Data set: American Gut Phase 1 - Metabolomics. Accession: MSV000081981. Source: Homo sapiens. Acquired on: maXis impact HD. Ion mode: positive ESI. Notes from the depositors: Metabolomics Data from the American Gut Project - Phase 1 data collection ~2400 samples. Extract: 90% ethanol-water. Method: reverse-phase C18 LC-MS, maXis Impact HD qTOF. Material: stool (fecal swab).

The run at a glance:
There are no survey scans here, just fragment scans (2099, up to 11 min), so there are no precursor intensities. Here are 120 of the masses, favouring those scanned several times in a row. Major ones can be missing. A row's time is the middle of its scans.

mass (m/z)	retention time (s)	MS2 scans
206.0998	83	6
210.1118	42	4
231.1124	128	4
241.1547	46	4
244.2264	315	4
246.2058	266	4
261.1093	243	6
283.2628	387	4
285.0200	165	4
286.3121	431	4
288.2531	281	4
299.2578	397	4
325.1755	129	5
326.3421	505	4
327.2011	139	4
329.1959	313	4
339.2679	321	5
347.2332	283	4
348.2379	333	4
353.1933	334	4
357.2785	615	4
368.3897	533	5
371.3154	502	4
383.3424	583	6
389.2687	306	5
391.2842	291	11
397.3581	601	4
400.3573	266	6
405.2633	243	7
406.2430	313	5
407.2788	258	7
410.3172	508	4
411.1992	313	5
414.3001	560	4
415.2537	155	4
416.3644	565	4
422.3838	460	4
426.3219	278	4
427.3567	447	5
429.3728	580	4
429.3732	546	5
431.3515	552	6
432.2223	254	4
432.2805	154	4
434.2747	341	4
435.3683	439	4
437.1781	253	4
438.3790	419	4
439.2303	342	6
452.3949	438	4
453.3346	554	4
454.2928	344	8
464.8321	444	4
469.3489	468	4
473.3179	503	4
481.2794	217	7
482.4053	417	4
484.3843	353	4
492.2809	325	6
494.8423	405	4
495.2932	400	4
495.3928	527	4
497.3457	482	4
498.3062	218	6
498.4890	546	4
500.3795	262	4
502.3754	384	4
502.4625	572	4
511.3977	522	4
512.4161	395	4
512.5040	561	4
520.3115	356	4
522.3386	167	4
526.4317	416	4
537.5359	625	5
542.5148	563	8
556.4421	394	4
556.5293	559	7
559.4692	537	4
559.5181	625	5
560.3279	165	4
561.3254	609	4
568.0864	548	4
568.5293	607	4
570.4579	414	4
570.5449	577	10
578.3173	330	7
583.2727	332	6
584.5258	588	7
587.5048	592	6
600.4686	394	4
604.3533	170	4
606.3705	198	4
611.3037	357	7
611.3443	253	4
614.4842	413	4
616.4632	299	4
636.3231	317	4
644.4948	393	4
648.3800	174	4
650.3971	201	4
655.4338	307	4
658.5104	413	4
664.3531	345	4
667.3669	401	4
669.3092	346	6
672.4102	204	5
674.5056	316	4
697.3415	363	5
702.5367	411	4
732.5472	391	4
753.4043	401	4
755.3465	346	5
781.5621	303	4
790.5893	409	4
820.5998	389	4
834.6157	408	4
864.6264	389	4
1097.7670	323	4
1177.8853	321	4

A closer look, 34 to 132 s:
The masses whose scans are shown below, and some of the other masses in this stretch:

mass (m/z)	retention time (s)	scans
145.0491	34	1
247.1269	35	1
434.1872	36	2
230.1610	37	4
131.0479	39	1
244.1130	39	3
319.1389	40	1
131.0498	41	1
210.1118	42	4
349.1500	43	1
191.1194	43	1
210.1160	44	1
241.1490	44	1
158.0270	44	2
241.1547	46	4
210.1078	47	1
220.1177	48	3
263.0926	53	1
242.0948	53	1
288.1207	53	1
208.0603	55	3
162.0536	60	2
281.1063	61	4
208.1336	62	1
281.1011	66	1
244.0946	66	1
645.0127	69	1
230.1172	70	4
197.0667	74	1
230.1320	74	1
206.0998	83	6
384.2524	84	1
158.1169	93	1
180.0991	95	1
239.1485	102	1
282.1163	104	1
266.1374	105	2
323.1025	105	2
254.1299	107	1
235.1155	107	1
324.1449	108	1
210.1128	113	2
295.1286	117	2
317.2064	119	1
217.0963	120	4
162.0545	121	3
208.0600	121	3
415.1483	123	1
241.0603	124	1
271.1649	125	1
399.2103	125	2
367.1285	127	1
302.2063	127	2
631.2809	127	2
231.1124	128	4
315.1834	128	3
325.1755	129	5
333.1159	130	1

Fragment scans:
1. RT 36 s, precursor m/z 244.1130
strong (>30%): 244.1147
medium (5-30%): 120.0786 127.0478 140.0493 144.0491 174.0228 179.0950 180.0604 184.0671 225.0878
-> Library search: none. No formula scored well.

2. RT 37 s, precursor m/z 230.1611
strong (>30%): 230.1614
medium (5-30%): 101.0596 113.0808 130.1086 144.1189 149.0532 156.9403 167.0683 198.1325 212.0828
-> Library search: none. No formula scored well.

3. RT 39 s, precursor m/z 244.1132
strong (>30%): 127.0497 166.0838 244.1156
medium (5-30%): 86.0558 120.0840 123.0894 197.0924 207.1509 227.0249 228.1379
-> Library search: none. No formula scored well.

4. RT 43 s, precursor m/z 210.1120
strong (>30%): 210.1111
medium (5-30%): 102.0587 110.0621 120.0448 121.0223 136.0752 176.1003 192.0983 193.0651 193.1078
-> Ion C11H16NO3+, likely [M+H]+ of C11H15NO3; structure open.

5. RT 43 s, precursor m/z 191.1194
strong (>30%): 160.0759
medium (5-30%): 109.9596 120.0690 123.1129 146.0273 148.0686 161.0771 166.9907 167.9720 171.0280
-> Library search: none. No formula scored well. Neutral losses: CH5N to 160.0759.

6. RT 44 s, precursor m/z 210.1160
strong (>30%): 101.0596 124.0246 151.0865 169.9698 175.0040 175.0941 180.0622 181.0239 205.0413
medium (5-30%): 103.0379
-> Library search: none. No formula scored well.

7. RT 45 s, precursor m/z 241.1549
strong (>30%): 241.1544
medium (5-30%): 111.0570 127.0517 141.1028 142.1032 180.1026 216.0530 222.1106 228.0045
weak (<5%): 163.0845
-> Tentative composition C12H21N2O3+.

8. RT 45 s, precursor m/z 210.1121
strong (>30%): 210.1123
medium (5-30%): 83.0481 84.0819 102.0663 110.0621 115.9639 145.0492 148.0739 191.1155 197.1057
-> Tentative composition C11H16NO3+. This scan alone may not settle the call.

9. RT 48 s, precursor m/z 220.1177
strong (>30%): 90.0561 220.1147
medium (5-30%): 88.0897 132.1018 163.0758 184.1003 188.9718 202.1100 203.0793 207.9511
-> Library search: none. No formula scored well. Small ions: 132.1018 C6H14NO2+.

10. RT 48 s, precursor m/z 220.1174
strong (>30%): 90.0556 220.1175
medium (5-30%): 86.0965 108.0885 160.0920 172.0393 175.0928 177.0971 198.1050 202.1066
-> [M+H]+ of C9H17NO5; best candidate, uncertain: pantothenic acid, CC(C)(CO)C(O)C(=O)NCCC(=O)O.

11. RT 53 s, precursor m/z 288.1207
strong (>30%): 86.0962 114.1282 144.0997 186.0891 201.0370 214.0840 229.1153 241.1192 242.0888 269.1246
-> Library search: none. No formula scored well. Small ions: 86.0962 C5H12N+.

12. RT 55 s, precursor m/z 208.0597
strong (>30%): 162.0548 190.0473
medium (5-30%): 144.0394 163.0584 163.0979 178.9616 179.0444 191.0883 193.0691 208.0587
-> Ion C10H10NO4+, likely [M+H]+ of C10H9NO4; structure open. This scan alone may not settle the call. (p = 0.92).
Ranked candidates for C10H9NO4 [M+H]+: 2-(6-hydroxy-2-oxo-1,3-dihydroindol-3-yl)acetic acid, O=C(O)CC1C(=O)Nc2cc(O)ccc21 0.11; 2-(7-hydroxy-2-oxo-1,3-dihydroindol-3-yl)acetic acid, O=C(O)CC1C(=O)Nc2c(O)cccc21 0.05; 2-(5-hydroxy-2-oxo-1,3-dihydroindol-3-yl)acetic acid, O=C(O)CC1C(=O)Nc2ccc(O)cc21 (in silico) 0.05; something else 0.79
Fragment ions: 162.0548 = C9H8NO2+; 208.0587 = C10H10NO4+ (precursor)

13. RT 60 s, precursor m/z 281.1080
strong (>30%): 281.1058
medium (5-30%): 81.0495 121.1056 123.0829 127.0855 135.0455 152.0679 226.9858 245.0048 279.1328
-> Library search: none. No formula scored well.

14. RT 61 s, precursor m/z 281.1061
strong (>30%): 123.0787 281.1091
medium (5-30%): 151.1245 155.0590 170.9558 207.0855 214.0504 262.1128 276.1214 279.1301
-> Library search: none. No formula scored well.

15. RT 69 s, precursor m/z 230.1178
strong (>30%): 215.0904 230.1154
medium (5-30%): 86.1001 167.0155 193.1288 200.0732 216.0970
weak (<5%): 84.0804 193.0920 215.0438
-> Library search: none. No formula scored well. Small ions: 84.0804 C5H10N+.

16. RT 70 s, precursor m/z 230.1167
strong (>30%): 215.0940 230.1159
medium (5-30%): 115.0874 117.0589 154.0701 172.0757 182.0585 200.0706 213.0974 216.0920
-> Ion C14H16NO2+, likely [M+H]+ of C14H15NO2; structure open. This scan alone may not settle the call. (p = 0.84).
Ranked candidates for C14H15NO2 [M+H]+: 6-methoxy-2,4-dimethyl-2,3-dihydrofuro[3,2-c]quinoline, COc1cccc2c3c(c(C)nc12)CC(C)O3 0.11; 5,8-dimethoxy-2,3-dihydro-1H-cyclopenta[b]quinoline, COc1ccc(OC)c2nc3c(cc12)CCC3 0.03; something else 0.86
Fragment ions: 172.0757 = C11H10NO+; 200.0706 = C12H10NO2+; 215.0940 = C13H13NO2+•; 230.1159 = C14H16NO2+ (precursor)

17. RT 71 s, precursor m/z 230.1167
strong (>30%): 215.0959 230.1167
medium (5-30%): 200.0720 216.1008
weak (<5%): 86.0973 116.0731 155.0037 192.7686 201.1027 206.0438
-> The ion is C14H16NO2+. This scan alone may not settle the call.

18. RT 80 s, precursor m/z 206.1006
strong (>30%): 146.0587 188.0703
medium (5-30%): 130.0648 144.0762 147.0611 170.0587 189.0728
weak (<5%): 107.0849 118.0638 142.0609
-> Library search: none. No formula scored well. Small ions: 144.0762 C5H10N3O2+, 130.0648 C9H8N+.

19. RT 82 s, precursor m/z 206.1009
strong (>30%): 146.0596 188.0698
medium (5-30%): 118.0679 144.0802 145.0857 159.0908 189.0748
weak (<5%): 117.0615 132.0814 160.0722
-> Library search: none. No formula scored well. Small ions: 144.0802 C10H10N+.

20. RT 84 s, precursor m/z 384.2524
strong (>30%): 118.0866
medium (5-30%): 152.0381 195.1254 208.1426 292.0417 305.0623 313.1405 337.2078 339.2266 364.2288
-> Tentative composition C24H34NO3+. (p = 0.76).
Ranked candidates for C24H30O3 [M+NH4]+: Drospirenone, CC12CCC(=O)C=C1C1CC1C1C2CCC2(C)C1C1CC1C21CCC(=O)O1 0.13; something else 0.87
Fragment ions: 118.0866 = C5H12NO2+; 195.1254 = C11H17NO2+•

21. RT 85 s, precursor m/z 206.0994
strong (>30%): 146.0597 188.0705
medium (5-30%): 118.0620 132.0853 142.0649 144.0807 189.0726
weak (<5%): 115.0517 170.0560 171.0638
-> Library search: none. No formula scored well. Small ions: 144.0807 C10H10N+.

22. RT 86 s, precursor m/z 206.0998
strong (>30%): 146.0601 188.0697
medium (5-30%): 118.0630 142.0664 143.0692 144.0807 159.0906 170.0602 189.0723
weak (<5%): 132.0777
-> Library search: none. No formula scored well. Small ions: 144.0807 C10H10N+.

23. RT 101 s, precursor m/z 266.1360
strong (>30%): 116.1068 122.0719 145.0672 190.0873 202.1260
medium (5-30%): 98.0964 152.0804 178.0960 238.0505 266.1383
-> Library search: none. No formula scored well. Small ions: 116.1068 C6H14NO+, 98.0964 C6H12N+.

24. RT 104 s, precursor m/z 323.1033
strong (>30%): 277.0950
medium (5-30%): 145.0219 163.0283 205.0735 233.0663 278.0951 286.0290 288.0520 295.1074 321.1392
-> Tentative composition C18H15N2O4+. This scan alone may not settle the call.

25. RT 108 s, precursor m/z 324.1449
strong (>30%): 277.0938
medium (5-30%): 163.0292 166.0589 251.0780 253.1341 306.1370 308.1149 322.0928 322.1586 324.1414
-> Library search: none. Tentative formulas, best first: C16H22NO6+, score 0.12.

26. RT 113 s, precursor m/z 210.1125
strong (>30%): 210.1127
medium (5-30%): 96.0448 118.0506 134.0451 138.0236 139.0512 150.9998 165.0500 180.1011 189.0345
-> Tentative composition C11H16NO3+. This scan alone may not settle the call.

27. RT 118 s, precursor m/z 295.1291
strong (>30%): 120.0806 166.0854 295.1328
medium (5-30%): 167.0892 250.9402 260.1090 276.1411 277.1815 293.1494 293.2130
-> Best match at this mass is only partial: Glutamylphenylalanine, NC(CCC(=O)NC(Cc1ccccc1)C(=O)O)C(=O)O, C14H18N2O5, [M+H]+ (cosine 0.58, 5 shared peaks). No formula scored well. Neutral losses: C5H7NO3 to 166.0854. Small ions: 120.0806 C8H10N+.

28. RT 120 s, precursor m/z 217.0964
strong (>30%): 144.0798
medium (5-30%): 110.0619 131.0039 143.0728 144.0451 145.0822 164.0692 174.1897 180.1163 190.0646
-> Ion C12H13N2O2+, likely [M+H]+ of C12H12N2O2; structure open. (p = 0.76).
Fragment ions: 143.0728 = C10H9N+•; 144.0798 = C10H10N+; 164.0692 = C9H10NO2+

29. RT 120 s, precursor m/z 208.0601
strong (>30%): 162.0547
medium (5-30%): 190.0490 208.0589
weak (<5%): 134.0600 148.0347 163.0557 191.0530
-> Ion C10H10NO4+, likely [M+H]+ of C10H9NO4; structure open. This scan alone may not settle the call. (p = 0.91).
Fragment ions: 162.0547 = C9H8NO2+; 190.0490 = C10H8NO3+; 208.0589 = C10H10NO4+ (precursor)

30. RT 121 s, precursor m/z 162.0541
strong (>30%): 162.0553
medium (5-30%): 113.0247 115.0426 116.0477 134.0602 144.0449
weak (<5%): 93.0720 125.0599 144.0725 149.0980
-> Tentative composition C9H8NO2+. This scan alone may not settle the call.

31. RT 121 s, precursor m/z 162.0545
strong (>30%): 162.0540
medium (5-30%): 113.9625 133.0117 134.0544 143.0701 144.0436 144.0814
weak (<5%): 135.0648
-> Tentative composition C9H8NO2+.

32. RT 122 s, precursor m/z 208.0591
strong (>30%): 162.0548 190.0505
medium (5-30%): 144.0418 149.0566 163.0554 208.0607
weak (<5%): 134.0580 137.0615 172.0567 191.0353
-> Ion C10H10NO4+, likely [M+H]+ of C10H9NO4; structure open. This scan alone may not settle the call. (p = 0.84).
Fragment ions: 162.0548 = C9H8NO2+; 208.0607 = C10H10NO4+ (precursor)

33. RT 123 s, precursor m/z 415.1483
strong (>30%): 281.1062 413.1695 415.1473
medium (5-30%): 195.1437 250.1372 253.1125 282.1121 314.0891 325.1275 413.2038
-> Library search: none. No formula scored well.

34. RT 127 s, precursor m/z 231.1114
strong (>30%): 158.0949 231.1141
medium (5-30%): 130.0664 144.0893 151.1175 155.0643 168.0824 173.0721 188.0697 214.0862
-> The ion is C13H15N2O2+. This scan alone may not settle the call.

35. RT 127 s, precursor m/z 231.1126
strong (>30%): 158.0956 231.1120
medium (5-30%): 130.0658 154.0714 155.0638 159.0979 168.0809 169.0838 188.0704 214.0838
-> [M+H]+ of C13H14N2O2, probably Tetrahydroharman-3-carboxylic acid, CC1NC(C(=O)O)Cc2c1[nH]c1ccccc21. (p = 0.80). Likely class: Harmala alkaloids. This scan alone may not settle the call.
Ranked candidates for C13H14N2O2 [M+H]+: Tetrahydroharman-3-carboxylic acid, CC1NC(C(=O)O)Cc2c1[nH]c1ccccc21 0.80; something else 0.20
Fragment ions: 130.0658 = C9H8N+ indolylmethyl (quinolinium); 158.0956 = C11H12N+; 168.0809 = C12H10N+; 188.0704 = C11H10NO2+; 231.1120 = C13H15N2O2+ (precursor)

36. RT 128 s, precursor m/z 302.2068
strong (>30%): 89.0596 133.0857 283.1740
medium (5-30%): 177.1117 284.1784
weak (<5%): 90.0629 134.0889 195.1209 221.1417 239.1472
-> Reads as magnesium adduct ion (MgC16H31O2Na+). (p = 0.53)

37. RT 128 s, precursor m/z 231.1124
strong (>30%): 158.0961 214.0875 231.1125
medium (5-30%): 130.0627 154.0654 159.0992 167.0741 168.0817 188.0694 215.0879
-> [M+H]+ of C13H14N2O2, probably Tetrahydroharman-3-carboxylic acid, CC1NC(C(=O)O)Cc2c1[nH]c1ccccc21. This scan alone may not settle the call. (p = 0.80).
Ranked candidates for C13H14N2O2 [M+H]+: Tetrahydroharman-3-carboxylic acid, CC1NC(C(=O)O)Cc2c1[nH]c1ccccc21 0.80; something else 0.20
Fragment ions: 154.0654 = C11H8N+; 158.0961 = C11H12N+; 188.0694 = C11H10NO2+; 231.1125 = C13H15N2O2+ (precursor)

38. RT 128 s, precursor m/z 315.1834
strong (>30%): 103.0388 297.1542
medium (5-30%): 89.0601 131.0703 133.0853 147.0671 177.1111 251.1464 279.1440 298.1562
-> Reads as magnesium adduct ion (MgC15H31O3S+). (p = 0.50)

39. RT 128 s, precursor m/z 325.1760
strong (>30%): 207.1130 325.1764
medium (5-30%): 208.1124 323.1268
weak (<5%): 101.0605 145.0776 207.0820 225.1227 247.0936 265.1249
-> Ion C16H25N2O5+, likely [M+H]+ of C16H24N2O5; structure open. This scan alone may not settle the call. (p = 0.73).
Fragment ions: 101.0605 = C5H9O2+; 207.1130 = C11H15N2O2+; 208.1124 = C15H14N+; 225.1227 = C11H17N2O3+; 325.1764 = C16H25N2O5+ (precursor)

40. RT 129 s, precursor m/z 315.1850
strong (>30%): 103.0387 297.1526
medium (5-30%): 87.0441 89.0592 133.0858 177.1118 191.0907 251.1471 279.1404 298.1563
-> Reads as magnesium adduct ion (MgC15H31O3S+). (p = 0.50)

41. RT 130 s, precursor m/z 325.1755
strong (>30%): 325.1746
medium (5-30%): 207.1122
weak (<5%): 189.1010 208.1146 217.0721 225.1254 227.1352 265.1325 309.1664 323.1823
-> Ion C16H25N2O5+, likely [M+H]+ of C16H24N2O5; structure open. (p = 0.76).
Fragment ions: 189.1010 = C11H13N2O+; 207.1122 = C11H15N2O2+; 325.1746 = C16H25N2O5+ (precursor)

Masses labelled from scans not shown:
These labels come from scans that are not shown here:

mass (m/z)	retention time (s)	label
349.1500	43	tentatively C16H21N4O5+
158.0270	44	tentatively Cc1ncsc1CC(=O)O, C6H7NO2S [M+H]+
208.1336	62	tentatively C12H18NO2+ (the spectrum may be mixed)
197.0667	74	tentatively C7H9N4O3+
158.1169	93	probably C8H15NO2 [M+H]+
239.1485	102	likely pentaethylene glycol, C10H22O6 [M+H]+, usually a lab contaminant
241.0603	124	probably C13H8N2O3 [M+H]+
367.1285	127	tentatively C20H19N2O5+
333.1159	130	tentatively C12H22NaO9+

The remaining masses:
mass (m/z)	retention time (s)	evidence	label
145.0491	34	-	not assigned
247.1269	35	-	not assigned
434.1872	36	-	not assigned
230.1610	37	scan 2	not assigned
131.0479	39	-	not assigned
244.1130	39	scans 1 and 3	not assigned
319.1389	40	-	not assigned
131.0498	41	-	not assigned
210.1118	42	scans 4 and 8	probably C11H15NO3 [M+H]+
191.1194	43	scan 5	not assigned
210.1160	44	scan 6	not assigned
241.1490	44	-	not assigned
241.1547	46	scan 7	tentatively C12H21N2O3+
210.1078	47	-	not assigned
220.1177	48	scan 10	tentatively pantothenic acid, C9H17NO5 [M+H]+
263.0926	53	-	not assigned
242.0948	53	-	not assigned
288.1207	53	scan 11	not assigned
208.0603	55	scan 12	probably C10H9NO4 [M+H]+
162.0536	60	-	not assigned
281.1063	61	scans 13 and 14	not assigned
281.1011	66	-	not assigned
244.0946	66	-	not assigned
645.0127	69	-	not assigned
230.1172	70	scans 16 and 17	probably C14H15NO2 [M+H]+
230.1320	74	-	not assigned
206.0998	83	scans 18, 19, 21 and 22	not assigned
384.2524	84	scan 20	tentatively C24H34NO3+
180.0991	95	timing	probably [M+Na]+ of the molecule that gives 158.1169 (C8H15NO2)
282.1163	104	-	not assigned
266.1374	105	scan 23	not assigned
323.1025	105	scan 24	tentatively C18H15N2O4+
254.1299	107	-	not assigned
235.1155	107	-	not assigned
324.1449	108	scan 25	not assigned
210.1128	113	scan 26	tentatively C11H16NO3+
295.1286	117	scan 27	not assigned
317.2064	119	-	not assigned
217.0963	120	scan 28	probably C12H12N2O2 [M+H]+
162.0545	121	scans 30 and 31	tentatively C9H8NO2+
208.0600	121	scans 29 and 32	probably C10H9NO4 [M+H]+
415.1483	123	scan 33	not assigned
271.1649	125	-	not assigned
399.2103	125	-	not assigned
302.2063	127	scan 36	probably a magnesium adduct ion
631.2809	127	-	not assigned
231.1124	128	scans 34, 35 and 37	likely Tetrahydroharman-3-carboxylic acid, C13H14N2O2 [M+H]+
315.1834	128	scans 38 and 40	probably a magnesium adduct ion
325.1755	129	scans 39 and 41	probably C16H24N2O5 [M+H]+

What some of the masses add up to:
- At 93 s, 2 masses probably come from one molecule, C8H15NO2: 158.1169 [M+H]+ and 180.0991 [M+Na]+.